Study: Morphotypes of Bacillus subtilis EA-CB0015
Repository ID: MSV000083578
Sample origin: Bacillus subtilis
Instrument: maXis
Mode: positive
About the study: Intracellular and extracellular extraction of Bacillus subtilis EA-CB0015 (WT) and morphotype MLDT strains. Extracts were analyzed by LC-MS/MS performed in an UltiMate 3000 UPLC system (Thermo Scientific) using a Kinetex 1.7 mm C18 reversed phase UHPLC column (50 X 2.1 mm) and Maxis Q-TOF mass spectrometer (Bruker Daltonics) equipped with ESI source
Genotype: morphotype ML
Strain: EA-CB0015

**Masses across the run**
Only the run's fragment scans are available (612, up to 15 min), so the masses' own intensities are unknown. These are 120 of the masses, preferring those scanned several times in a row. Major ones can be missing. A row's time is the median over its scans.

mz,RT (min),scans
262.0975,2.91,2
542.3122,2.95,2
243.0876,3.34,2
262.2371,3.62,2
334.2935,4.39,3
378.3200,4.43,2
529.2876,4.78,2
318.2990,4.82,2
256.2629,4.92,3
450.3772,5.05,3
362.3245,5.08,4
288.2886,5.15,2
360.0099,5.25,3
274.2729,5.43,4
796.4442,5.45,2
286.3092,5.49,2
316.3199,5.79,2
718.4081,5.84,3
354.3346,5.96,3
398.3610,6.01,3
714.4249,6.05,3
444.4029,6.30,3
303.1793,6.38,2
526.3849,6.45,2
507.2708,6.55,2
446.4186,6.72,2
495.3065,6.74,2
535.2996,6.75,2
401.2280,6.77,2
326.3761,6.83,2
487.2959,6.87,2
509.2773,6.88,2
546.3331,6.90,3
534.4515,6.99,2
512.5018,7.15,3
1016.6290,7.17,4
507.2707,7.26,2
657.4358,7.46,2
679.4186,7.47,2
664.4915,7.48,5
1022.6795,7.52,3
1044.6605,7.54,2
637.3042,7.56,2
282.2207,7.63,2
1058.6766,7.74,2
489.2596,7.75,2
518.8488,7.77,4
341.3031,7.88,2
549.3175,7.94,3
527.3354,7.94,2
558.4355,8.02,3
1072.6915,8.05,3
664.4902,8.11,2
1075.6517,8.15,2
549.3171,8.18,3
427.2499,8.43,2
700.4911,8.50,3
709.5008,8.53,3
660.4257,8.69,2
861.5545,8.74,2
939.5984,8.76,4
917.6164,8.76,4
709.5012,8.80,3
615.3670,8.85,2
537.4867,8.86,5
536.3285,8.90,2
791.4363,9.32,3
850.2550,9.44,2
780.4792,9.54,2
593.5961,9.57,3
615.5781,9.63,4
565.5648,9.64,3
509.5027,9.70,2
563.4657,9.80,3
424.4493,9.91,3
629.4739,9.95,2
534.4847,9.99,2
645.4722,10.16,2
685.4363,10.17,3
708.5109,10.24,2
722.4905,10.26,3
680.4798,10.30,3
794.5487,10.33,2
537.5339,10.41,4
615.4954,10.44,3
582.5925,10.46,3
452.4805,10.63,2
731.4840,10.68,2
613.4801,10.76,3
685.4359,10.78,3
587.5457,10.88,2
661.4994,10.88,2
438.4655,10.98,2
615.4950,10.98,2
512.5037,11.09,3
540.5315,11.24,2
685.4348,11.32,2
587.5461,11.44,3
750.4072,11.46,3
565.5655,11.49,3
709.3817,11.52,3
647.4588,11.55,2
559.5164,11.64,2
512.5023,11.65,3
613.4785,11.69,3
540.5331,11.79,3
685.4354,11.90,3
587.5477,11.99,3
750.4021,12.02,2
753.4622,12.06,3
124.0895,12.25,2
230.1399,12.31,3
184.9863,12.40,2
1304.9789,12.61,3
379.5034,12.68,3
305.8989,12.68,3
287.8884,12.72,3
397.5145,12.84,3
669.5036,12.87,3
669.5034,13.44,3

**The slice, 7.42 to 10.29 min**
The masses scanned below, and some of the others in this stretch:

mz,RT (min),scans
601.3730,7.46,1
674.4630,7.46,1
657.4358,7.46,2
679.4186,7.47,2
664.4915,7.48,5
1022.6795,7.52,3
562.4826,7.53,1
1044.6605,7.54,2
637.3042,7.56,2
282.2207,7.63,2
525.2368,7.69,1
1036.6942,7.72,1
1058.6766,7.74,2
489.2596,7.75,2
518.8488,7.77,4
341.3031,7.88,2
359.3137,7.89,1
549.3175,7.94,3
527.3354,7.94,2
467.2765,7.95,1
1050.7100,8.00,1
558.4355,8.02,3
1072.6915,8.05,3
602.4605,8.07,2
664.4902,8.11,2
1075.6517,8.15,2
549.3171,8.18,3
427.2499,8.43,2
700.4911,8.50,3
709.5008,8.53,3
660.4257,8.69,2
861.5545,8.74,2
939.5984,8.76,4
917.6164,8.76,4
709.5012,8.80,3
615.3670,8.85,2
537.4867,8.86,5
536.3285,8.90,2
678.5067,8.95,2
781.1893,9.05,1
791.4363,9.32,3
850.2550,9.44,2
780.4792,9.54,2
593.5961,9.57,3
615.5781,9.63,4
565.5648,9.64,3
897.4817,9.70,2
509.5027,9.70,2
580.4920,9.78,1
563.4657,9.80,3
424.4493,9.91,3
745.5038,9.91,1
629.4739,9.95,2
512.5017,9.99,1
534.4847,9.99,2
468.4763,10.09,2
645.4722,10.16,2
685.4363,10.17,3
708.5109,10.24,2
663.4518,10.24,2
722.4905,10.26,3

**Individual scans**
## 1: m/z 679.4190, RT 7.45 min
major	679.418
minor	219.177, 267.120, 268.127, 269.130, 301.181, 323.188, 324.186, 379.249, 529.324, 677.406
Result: Ion formula C39H60NaO8+; adduct and structure open. Estimated probability 0.91. Likely class: Benzene and substituted derivatives. Another ion of the same compound would help confirm this.
Peaks: 267.120: C12H20NaO5+ | 323.188: C18H27O5+ | 679.418: C39H60NaO8+ (precursor)

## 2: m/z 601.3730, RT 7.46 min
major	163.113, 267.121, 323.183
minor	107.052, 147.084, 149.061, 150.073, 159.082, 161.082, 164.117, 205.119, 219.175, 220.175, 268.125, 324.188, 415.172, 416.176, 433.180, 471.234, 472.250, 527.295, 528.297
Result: Likely formula C35H52O8 ([M+H]+, ion C35H53O8+). Estimated probability 0.79. Likely class: Benzene and substituted derivatives.
Chance of each structure for C35H52O8 [M+H]+: CC(C)(C)c1cc(CCC(=O)OCC(CO)(CO)COC(=O)CCc2cc(C(C)(C)C)c(O)c(C(C)(C)C)c2)ccc1O (in silico) (12%) | something else (88%)
Peaks: 149.061: C9H9O2+ | 159.082: C11H11O+ | 161.082: C7H13O4+ | 163.113: C11H15O+ | 219.175: C15H23O+ | 323.183: C25H23+

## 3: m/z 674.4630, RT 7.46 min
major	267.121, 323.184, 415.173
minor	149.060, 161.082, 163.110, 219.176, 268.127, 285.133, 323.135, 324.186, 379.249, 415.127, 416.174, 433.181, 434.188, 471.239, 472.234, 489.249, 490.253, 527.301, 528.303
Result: Likely CC(C)(C)c1cc(CCC(=O)OCC(CO)(CO)COC(=O)CCc2cc(C(C)(C)C)c(O)c(C(C)(C)C)c2)cc(C(C)(C)C)c1O (C39H60O8, [M+NH4]+). Estimated probability 0.74. Likely class: Benzene and substituted derivatives.
Chance of each structure for C39H60O8 [M+NH4]+: CC(C)(C)c1cc(CCC(=O)OCC(CO)(CO)COC(=O)CCc2cc(C(C)(C)C)c(O)c(C(C)(C)C)c2)cc(C(C)(C)C)c1O (74%) | something else (26%)
Peaks: 149.060: C9H9O2+ | 219.176: C15H23O+ | 267.121: C14H19O5+ | 285.133: C14H21O6+ | 323.184: C18H27O5+ | 489.249: C27H37O8+

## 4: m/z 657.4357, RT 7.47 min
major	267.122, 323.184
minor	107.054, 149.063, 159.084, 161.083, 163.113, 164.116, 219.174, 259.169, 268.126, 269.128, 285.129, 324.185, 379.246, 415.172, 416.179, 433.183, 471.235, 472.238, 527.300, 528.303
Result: Comes out with scan 3, and the two masses fit one molecule, C39H60O8, as [M+NH4]+ there and [M+H]+ here. [M+H]+ of C39H60O8; best candidate, uncertain: CC(C)(C)c1cc(CCC(=O)OCC(CO)(CO)COC(=O)CCc2cc(C(C)(C)C)c(O)c(C(C)(C)C)c2)cc(C(C)(C)C)c1O. Estimated probability 0.65. Likely class: Benzene and substituted derivatives.
Chance of each structure for C39H60O8 [M+H]+: CC(C)(C)c1cc(CCC(=O)OCC(CO)(CO)COC(=O)CCc2cc(C(C)(C)C)c(O)c(C(C)(C)C)c2)cc(C(C)(C)C)c1O (65%) | CC(C)(C)c1cc(CCC(=O)OCC(C)(COC(=O)CCc2cc(C(C)(C)C)c(O)c(C(C)(C)C)c2)C(O)O)cc(C(C)(C)C)c1O (7%) | something else (28%)
Peaks: 163.113: C11H15O+ | 219.174: C15H23O+ | 259.169: C17H23O2+ | 267.122: C14H19O5+ | 323.184: C18H27O5+ | 471.235: C27H35O7+ | 527.300: C31H43O7+

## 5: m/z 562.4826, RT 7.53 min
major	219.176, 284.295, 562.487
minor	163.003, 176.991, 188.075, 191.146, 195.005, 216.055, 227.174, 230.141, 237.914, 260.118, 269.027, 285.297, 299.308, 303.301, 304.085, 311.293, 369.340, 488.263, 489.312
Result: Ion formula probably C35H64NO4+. Estimated probability 0.57.
Peaks: 219.176: C15H23O+ | 230.141: C11H20NO4+ | 284.295: C18H38NO+ | 311.293: C20H39O2+ | 562.487: C35H64NO4+ (precursor)

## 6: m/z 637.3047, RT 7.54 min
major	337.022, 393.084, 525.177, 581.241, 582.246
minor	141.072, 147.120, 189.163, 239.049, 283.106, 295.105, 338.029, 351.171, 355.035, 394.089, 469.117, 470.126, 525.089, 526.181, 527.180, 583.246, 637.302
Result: Ion formula probably C33H51O8P2+. Estimated probability 0.58.
Chance of each structure for C33H50O8P2 [M+H]+: CC(C)(C)c1ccc(OP2(=O)OCC3(CO2)COP(=O)(Oc2ccc(C(C)(C)C)cc2C(C)(C)C)OC3)c(C(C)(C)C)c1 (47%) | something else (53%)
Peaks: 393.084: C15H23O8P2+ | 469.117: C21H27O8P2+ | 525.177: C25H35O8P2+ | 581.241: C29H43O8P2+ | 637.302: C33H51O8P2+ (precursor)

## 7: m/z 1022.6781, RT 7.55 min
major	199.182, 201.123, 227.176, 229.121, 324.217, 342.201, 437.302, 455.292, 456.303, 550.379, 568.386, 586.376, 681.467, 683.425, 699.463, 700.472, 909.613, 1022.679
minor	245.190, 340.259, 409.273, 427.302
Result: Tentatively [Leu4]Surfactin, CC(C)CCCCCCCC1CC(=O)NC(CCC(=O)O)C(=O)NC(CC(C)C)C(=O)NC(CC(C)C)C(=O)NC(CC(C)C)C(=O)NC(CC(=O)O)C(=O)NC(CC(C)C)C(=O)NC(CC(C)C)C(=O)O1 or a related isomer (C52H91N7O13, [M+H]+). Estimated probability 0.52. Likely class: Peptidomimetics.
Peaks: 199.182: C11H23N2O+ | 201.123: C9H17N2O3+ | 227.176: C12H23N2O2+ | 245.190: C17H25O+ | 1022.679: C52H92N7O13+ (precursor)

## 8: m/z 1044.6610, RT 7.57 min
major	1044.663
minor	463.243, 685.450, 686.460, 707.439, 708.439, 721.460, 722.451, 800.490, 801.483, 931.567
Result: Appears at about the same time as scan 7, and the two masses fit one molecule, C52H91N7O13, as [M+H]+ there and [M+Na]+ here. Going by this scan only: [M+Na]+ of C52H91N7O13; probably Surfactin B, CC(C)CCCCCCCCC1CC(=O)NC(CCC(=O)O)C(=O)NC(CC(C)C)C(=O)NC(CC(C)C)C(=O)NC(C(C)C)C(=O)NC(CC(=O)O)C(=O)NC(CC(C)C)C(=O)NC(CC(C)C)C(=O)O1 or a near isomer. Estimated probability 0.82. Likely class: Peptidomimetics.
Chance of each structure for C52H91N7O13 [M+Na]+: Surfactin B, CC(C)CCCCCCCCC1CC(=O)NC(CCC(=O)O)C(=O)NC(CC(C)C)C(=O)NC(CC(C)C)C(=O)NC(C(C)C)C(=O)NC(CC(=O)O)C(=O)NC(CC(C)C)C(=O)NC(CC(C)C)C(=O)O1 (28%) | Surfactin, CCCCCCCCCCCC1CC(=O)NC(CCC(=O)O)C(=O)NC(CC(C)C)C(=O)NC(CC(C)C)C(=O)NC(C(C)C)C(=O)NC(CC(=O)O)C(=O)NC(CC(C)C)C(=O)NC(CC(C)C)C(=O)O1 (4%) | something else (68%)

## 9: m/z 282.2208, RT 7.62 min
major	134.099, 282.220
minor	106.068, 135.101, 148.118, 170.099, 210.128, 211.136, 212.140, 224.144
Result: Ion formula C20H28N+; adduct and structure open. This scan alone may not settle the call.

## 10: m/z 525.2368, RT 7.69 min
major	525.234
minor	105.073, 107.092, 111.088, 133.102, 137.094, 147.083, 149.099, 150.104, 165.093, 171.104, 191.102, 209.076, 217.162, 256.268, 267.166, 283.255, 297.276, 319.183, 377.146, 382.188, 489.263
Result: Mass differences fit HCl to 489.263. Small ions: 133.102 C10H13+.

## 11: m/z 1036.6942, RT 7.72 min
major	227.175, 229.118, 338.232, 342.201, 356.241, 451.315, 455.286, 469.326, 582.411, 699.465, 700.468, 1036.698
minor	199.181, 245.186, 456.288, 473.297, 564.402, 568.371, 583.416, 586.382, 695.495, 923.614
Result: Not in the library, but it fragments like Surfactin B (CC(C)CCCCCCCCC1CC(=O)NC(CCC(=O)O)C(=O)NC(CC(C)C)C(=O)NC(CC(C)C)C(=O)NC(C(C)C)C(=O)NC(CC(=O)O)C(=O)NC(CC(C)C)C(=O)NC(CC(C)C)C(=O)O1) offset by +14.0157 = +CH2. So [M+H]+ of C53H93N7O13. The link is tentative.
Peaks: 227.175: C12H23N2O2+ | 245.186: C12H25N2O3+ | 1036.698: C53H94N7O13+ (precursor)

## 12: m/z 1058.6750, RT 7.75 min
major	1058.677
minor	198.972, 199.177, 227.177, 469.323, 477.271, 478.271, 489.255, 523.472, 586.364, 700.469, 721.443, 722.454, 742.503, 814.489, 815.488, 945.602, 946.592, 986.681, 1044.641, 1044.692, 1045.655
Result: Appears at about the same time as scan 11, and the two masses fit one molecule, C53H93N7O13, as [M+H]+ there and [M+Na]+ here. So this ion is probably C53H93N7NaO13+.

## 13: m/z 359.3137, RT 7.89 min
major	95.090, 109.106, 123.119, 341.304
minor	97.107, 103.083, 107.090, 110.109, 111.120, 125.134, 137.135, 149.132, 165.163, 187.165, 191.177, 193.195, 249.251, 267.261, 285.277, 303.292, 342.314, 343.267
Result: Ion formula C21H43O4+; adduct and structure open. Much of the strong signal is not assigned to this ion.

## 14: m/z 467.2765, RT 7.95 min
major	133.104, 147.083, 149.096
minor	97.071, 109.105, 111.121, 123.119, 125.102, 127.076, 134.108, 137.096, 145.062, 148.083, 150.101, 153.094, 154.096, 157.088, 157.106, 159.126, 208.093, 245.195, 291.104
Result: Ion formula probably C29H39O5+. This scan alone may not settle the call. Estimated probability 0.71.
Peaks: 127.076: C7H11O2+ | 137.096: C9H13O+ | 149.096: C10H13O+ | 157.088: C8H13O3+

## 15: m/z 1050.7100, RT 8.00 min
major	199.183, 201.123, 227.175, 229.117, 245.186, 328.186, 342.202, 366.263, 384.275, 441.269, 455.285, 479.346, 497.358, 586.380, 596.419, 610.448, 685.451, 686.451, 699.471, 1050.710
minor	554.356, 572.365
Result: [M+H]+ of C54H95N7O13; probably Surfactin D, CC(C)CCCCCCCCCCC1CC(=O)NC(CCC(=O)O)C(=O)NC(CC(C)C)C(=O)NC(CC(C)C)C(=O)NC(C(C)C)C(=O)NC(CC(=O)O)C(=O)NC(CC(C)C)C(=O)NC(CC(C)C)C(=O)O1 or a near isomer. Estimated probability 0.87. Likely class: Peptidomimetics.
Chance of each structure for C54H95N7O13 [M+H]+: Surfactin D, CC(C)CCCCCCCCCCC1CC(=O)NC(CCC(=O)O)C(=O)NC(CC(C)C)C(=O)NC(CC(C)C)C(=O)NC(C(C)C)C(=O)NC(CC(=O)O)C(=O)NC(CC(C)C)C(=O)NC(CC(C)C)C(=O)O1 (5%) | CCCCCCCCCCCCCC1CC(=O)NC(CCC(=O)O)C(=O)NC(CC(C)C)C(=O)NC(CC(C)C)C(=O)NC(C(C)C)C(=O)NC(CC(=O)O)C(=O)NC(CC(C)C)C(=O)NC(CC(C)C)C(=O)O1 (in silico) (4%) | CCCC1NC(=O)C(CCC(=O)O)NC(=O)CC(CCCCCCCCCCCC(C)C)OC(=O)C(C(C)C)NC(=O)C(CC(C)C)NC(=O)C(CC(=O)O)NC(=O)C(CC(C)C)NC(=O)C(CC(C)C)NC1=O (4%) | something else (87%)
Peaks: 199.183: C11H23N2O+ | 229.117: C5H17N4O6+ | 245.186: C12H25N2O3+ | 1050.710: C54H96N7O13+ (precursor)

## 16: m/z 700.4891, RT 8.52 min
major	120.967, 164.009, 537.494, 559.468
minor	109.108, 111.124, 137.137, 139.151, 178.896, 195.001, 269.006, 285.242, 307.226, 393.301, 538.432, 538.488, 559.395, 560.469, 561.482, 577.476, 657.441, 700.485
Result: Likely formula C36H72NO8P ([M+Na]+, ion C36H72NNaO8P+). Estimated probability 0.91. Likely class: Glycerophospholipids.
Peaks: 164.009: C2H8NNaO4P+ | 285.242: C17H33O3+ | 537.494: C34H65O4+ | 559.395: C34H56O4P+ | 559.468: C34H64NaO4+ | 577.476: C34H67NaO3P+ | 700.485: C36H72NNaO8P+ (precursor)

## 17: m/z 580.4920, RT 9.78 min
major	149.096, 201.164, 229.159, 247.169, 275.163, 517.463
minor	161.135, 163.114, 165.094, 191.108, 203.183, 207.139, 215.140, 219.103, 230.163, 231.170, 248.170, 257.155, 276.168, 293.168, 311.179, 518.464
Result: Likely formula C35H62O5 ([M+NH4]+, ion C35H66NO5+). Estimated probability 0.94.
Peaks: 149.096: C10H13O+ | 163.114: C11H15O+ | 191.108: C12H15O2+ | 201.164: C15H21+ | 207.139: C13H19O2+ | 219.103: C13H15O3+ | 229.159: C16H21O+ | 247.169: C16H23O2+ | 257.155: C17H21O2+ | 275.163: C17H23O3+ | 517.463: C34H61O3+

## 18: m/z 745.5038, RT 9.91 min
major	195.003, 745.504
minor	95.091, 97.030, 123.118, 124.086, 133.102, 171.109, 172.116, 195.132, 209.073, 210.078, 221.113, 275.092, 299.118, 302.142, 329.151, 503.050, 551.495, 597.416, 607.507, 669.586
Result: Ion formula probably C38H75NaO10P+.
Peaks: 97.030: C5H5O2+ | 123.118: C9H15+ | 133.102: C10H13+ | 195.003: C3H9NaO6P+ | 221.113: C11H18NaO3+ | 607.507: C34H72O6P+ | 745.504: C38H75NaO10P+ (precursor)

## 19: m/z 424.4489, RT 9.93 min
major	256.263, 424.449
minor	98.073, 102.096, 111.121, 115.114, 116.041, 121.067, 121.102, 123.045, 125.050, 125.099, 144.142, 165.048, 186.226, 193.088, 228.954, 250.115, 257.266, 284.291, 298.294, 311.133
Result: Tentatively N-dodecylhexadecanamide, CCCCCCCCCCCCCCCC(=O)NCCCCCCCCCCCC or a related isomer (C28H57NO, [M+H]+). This scan alone may not settle the call. Estimated probability 0.64.
Peaks: 256.263: C16H34NO+ | 424.449: C28H58NO+ (precursor)

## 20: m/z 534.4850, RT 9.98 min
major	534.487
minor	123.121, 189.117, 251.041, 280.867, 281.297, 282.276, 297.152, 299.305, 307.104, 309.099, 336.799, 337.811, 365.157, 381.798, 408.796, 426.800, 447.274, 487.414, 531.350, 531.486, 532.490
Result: Ion formula probably C32H65NNaO3+. Another ion of the same compound would help confirm this.

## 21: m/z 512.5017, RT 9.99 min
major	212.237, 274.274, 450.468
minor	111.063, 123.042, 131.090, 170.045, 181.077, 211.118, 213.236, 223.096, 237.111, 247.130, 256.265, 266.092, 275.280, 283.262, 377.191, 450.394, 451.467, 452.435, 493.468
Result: Ion formula probably C32H66NO3+. Estimated probability 0.83. Likely class: Fatty Acyls.
Peaks: 212.237: C14H30N+ | 256.265: C16H34NO+ | 274.274: C16H36NO2+ | 283.262: C18H35O2+ | 450.468: C30H60NO+

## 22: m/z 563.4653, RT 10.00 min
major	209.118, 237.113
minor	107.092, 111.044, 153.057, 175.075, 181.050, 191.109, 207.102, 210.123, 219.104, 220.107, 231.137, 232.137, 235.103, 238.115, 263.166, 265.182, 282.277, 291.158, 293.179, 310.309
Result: Likely formula C35H62O5 ([M+H]+, ion C35H63O5+). This scan alone may not settle the call. Estimated probability 0.90.
Peaks: 181.050: C9H9O4+ | 191.109: C12H15O2+ | 207.102: C12H15O3+ | 209.118: C12H17O3+ | 231.137: C15H19O2+ | 237.113: C13H17O4+ | 291.158: C17H23O4+

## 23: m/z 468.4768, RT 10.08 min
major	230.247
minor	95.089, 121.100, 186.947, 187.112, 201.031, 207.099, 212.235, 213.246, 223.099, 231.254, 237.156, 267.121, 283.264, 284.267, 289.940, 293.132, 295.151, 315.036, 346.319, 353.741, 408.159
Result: Ion formula probably C30H62NO2+. Another ion of the same compound would help confirm this. Estimated probability 0.54.
Peaks: 230.247: C14H32NO+ | 283.264: C18H35O2+

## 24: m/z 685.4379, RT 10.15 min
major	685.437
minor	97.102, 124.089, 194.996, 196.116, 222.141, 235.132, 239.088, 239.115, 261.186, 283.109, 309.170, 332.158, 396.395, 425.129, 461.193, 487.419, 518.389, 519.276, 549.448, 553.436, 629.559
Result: Ion formula probably C42H63NaO4P+. Another ion of the same compound would help confirm this.

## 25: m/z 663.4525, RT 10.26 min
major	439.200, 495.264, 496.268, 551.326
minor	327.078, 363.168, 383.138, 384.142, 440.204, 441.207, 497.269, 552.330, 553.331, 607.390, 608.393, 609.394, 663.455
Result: Putatively Tris(2,4-di-tert-butylphenyl)phosphate (C42H63O4P, [M+H]+): CC(C)(C)c1cc(C(C)(C)C)ccc1OP(=O)(Oc1ccc(C(C)(C)C)cc1C(C)(C)C)Oc1ccc(C(C)(C)C)cc1C(C)(C)C. Class: Organic phosphoric acids and derivatives.
Peaks: 327.078: C18H16O4P+ | 383.138: C22H24O4P+ | 495.264: C30H40O4P+ | 551.326: C34H48O4P+ | 607.390: C38H56O4P+ | 663.455: C42H64O4P+ (precursor)

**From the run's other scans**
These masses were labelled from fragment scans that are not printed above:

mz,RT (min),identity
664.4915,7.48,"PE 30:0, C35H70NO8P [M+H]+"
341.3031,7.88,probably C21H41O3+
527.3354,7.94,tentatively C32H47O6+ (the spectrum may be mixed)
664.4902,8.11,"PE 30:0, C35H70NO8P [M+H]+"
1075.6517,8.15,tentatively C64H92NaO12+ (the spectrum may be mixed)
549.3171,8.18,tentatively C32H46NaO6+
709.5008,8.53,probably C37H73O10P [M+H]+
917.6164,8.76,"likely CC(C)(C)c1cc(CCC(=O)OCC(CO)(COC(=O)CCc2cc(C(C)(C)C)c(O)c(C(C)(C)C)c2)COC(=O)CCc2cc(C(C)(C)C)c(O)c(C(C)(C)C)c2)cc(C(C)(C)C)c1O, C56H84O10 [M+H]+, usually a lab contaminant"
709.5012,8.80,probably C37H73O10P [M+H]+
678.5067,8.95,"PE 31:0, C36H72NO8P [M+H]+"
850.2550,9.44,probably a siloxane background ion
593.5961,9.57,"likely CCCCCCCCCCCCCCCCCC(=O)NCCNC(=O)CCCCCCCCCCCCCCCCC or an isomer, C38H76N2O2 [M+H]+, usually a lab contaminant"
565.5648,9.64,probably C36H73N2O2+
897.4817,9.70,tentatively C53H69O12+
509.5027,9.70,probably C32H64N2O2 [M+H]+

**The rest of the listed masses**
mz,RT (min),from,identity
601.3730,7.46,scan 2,probably C35H52O8 [M+H]+
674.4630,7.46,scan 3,"likely CC(C)(C)c1cc(CCC(=O)OCC(CO)(CO)COC(=O)CCc2cc(C(C)(C)C)c(O)c(C(C)(C)C)c2)cc(C(C)(C)C)c1O, C39H60O8 [M+NH4]+, usually a lab contaminant"
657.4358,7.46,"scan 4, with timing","probably [M+H]+ of the molecule that gives 674.4630 (C39H60O8), usually a lab contaminant"
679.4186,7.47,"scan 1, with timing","probably [M+Na]+ of the molecule that gives 674.4630 (C39H60O8), usually a lab contaminant"
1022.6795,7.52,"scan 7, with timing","tentatively [Leu4]Surfactin or an isomer, C52H91N7O13 [M+H]+, though it may just be [M+H]+ of the molecule that gives 1044.6605 (likely Surfactin B or an isomer)"
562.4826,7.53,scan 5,tentatively C35H64NO4+
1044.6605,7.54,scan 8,"likely Surfactin B or an isomer, C52H91N7O13 [M+Na]+"
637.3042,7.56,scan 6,tentatively C33H51O8P2+
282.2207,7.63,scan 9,probably C20H28N+
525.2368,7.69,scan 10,unassigned
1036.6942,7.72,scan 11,probably C53H93N7O13 [M+H]+
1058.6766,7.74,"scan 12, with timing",probably [M+Na]+ of the molecule that gives 1036.6942 (C53H93N7O13)
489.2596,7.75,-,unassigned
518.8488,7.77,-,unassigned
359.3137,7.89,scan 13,probably C21H43O4+ (the spectrum may be mixed)
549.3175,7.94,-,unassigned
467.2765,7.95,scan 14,tentatively C29H39O5+
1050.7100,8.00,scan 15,"likely Surfactin D or an isomer, C54H95N7O13 [M+H]+"
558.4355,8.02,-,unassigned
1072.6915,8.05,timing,probably [M+Na]+ of the molecule that gives 1050.7100 (likely Surfactin D or an isomer)
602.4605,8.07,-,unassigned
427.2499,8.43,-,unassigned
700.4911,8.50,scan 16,probably C36H72NO8P [M+Na]+
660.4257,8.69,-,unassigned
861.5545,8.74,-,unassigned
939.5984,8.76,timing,"probably [M+Na]+ of the molecule that gives 917.6164 (C56H84O10), usually a lab contaminant"
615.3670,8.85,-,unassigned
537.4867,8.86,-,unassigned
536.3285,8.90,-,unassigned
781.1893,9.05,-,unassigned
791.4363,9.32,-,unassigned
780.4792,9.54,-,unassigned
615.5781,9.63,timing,"probably [M+Na]+ of the molecule that gives 593.5961 (C38H76N2O2), usually a lab contaminant"
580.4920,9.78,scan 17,probably C35H62O5 [M+NH4]+
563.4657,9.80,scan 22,probably C35H62O5 [M+H]+
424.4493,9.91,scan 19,"tentatively N-dodecylhexadecanamide or an isomer, C28H57NO [M+H]+, usually a lab contaminant"
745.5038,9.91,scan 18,tentatively C38H75NaO10P+
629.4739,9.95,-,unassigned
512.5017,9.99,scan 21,tentatively C32H66NO3+
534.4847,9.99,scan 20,tentatively C32H65NNaO3+
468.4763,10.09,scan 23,tentatively C30H62NO2+
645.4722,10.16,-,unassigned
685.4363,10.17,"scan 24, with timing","probably [M+Na]+ of the molecule that gives 663.4518 (putatively Tris(2,4-di-tert-butylphenyl)phosphate), usually a lab contaminant"
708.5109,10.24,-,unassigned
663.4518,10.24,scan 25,"putatively Tris(2,4-di-tert-butylphenyl)phosphate, C42H63O4P [M+H]+, usually a lab contaminant"
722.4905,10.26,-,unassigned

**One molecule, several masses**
- At 7.46 min, 3 masses probably come from one molecule, likely CC(C)(C)c1cc(CCC(=O)OCC(CO)(CO)COC(=O)CCc2cc(C(C)(C)C)c(O)c(C(C)(C)C)c2)cc(C(C)(C)C)c1O (C39H60O8), usually a lab contaminant: 674.4630 [M+NH4]+, 657.4358 [M+H]+ and 679.4186 [M+Na]+.
- At 7.72 min, 2 masses probably come from one molecule, C53H93N7O13: 1036.6942 [M+H]+ and 1058.6766 [M+Na]+.
- At 8.00 min, 2 masses probably come from one molecule, likely Surfactin D or an isomer (C54H95N7O13): 1050.7100 [M+H]+ and 1072.6915 [M+Na]+.
- At 8.76 min, 2 masses probably come from one molecule, likely CC(C)(C)c1cc(CCC(=O)OCC(CO)(COC(=O)CCc2cc(C(C)(C)C)c(O)c(C(C)(C)C)c2)COC(=O)CCc2cc(C(C)(C)C)c(O)c(C(C)(C)C)c2)cc(C(C)(C)C)c1O (C56H84O10), usually a lab contaminant: 917.6164 [M+H]+ and 939.5984 [M+Na]+.
- At 9.57 min, 2 masses probably come from one molecule, likely CCCCCCCCCCCCCCCCCC(=O)NCCNC(=O)CCCCCCCCCCCCCCCCC or an isomer (C38H76N2O2), usually a lab contaminant: 593.5961 [M+H]+ and 615.5781 [M+Na]+.
- At 10.24 min, 2 masses probably come from one molecule, putatively Tris(2,4-di-tert-butylphenyl)phosphate (C42H63O4P), usually a lab contaminant: 663.4518 [M+H]+ and 685.4363 [M+Na]+.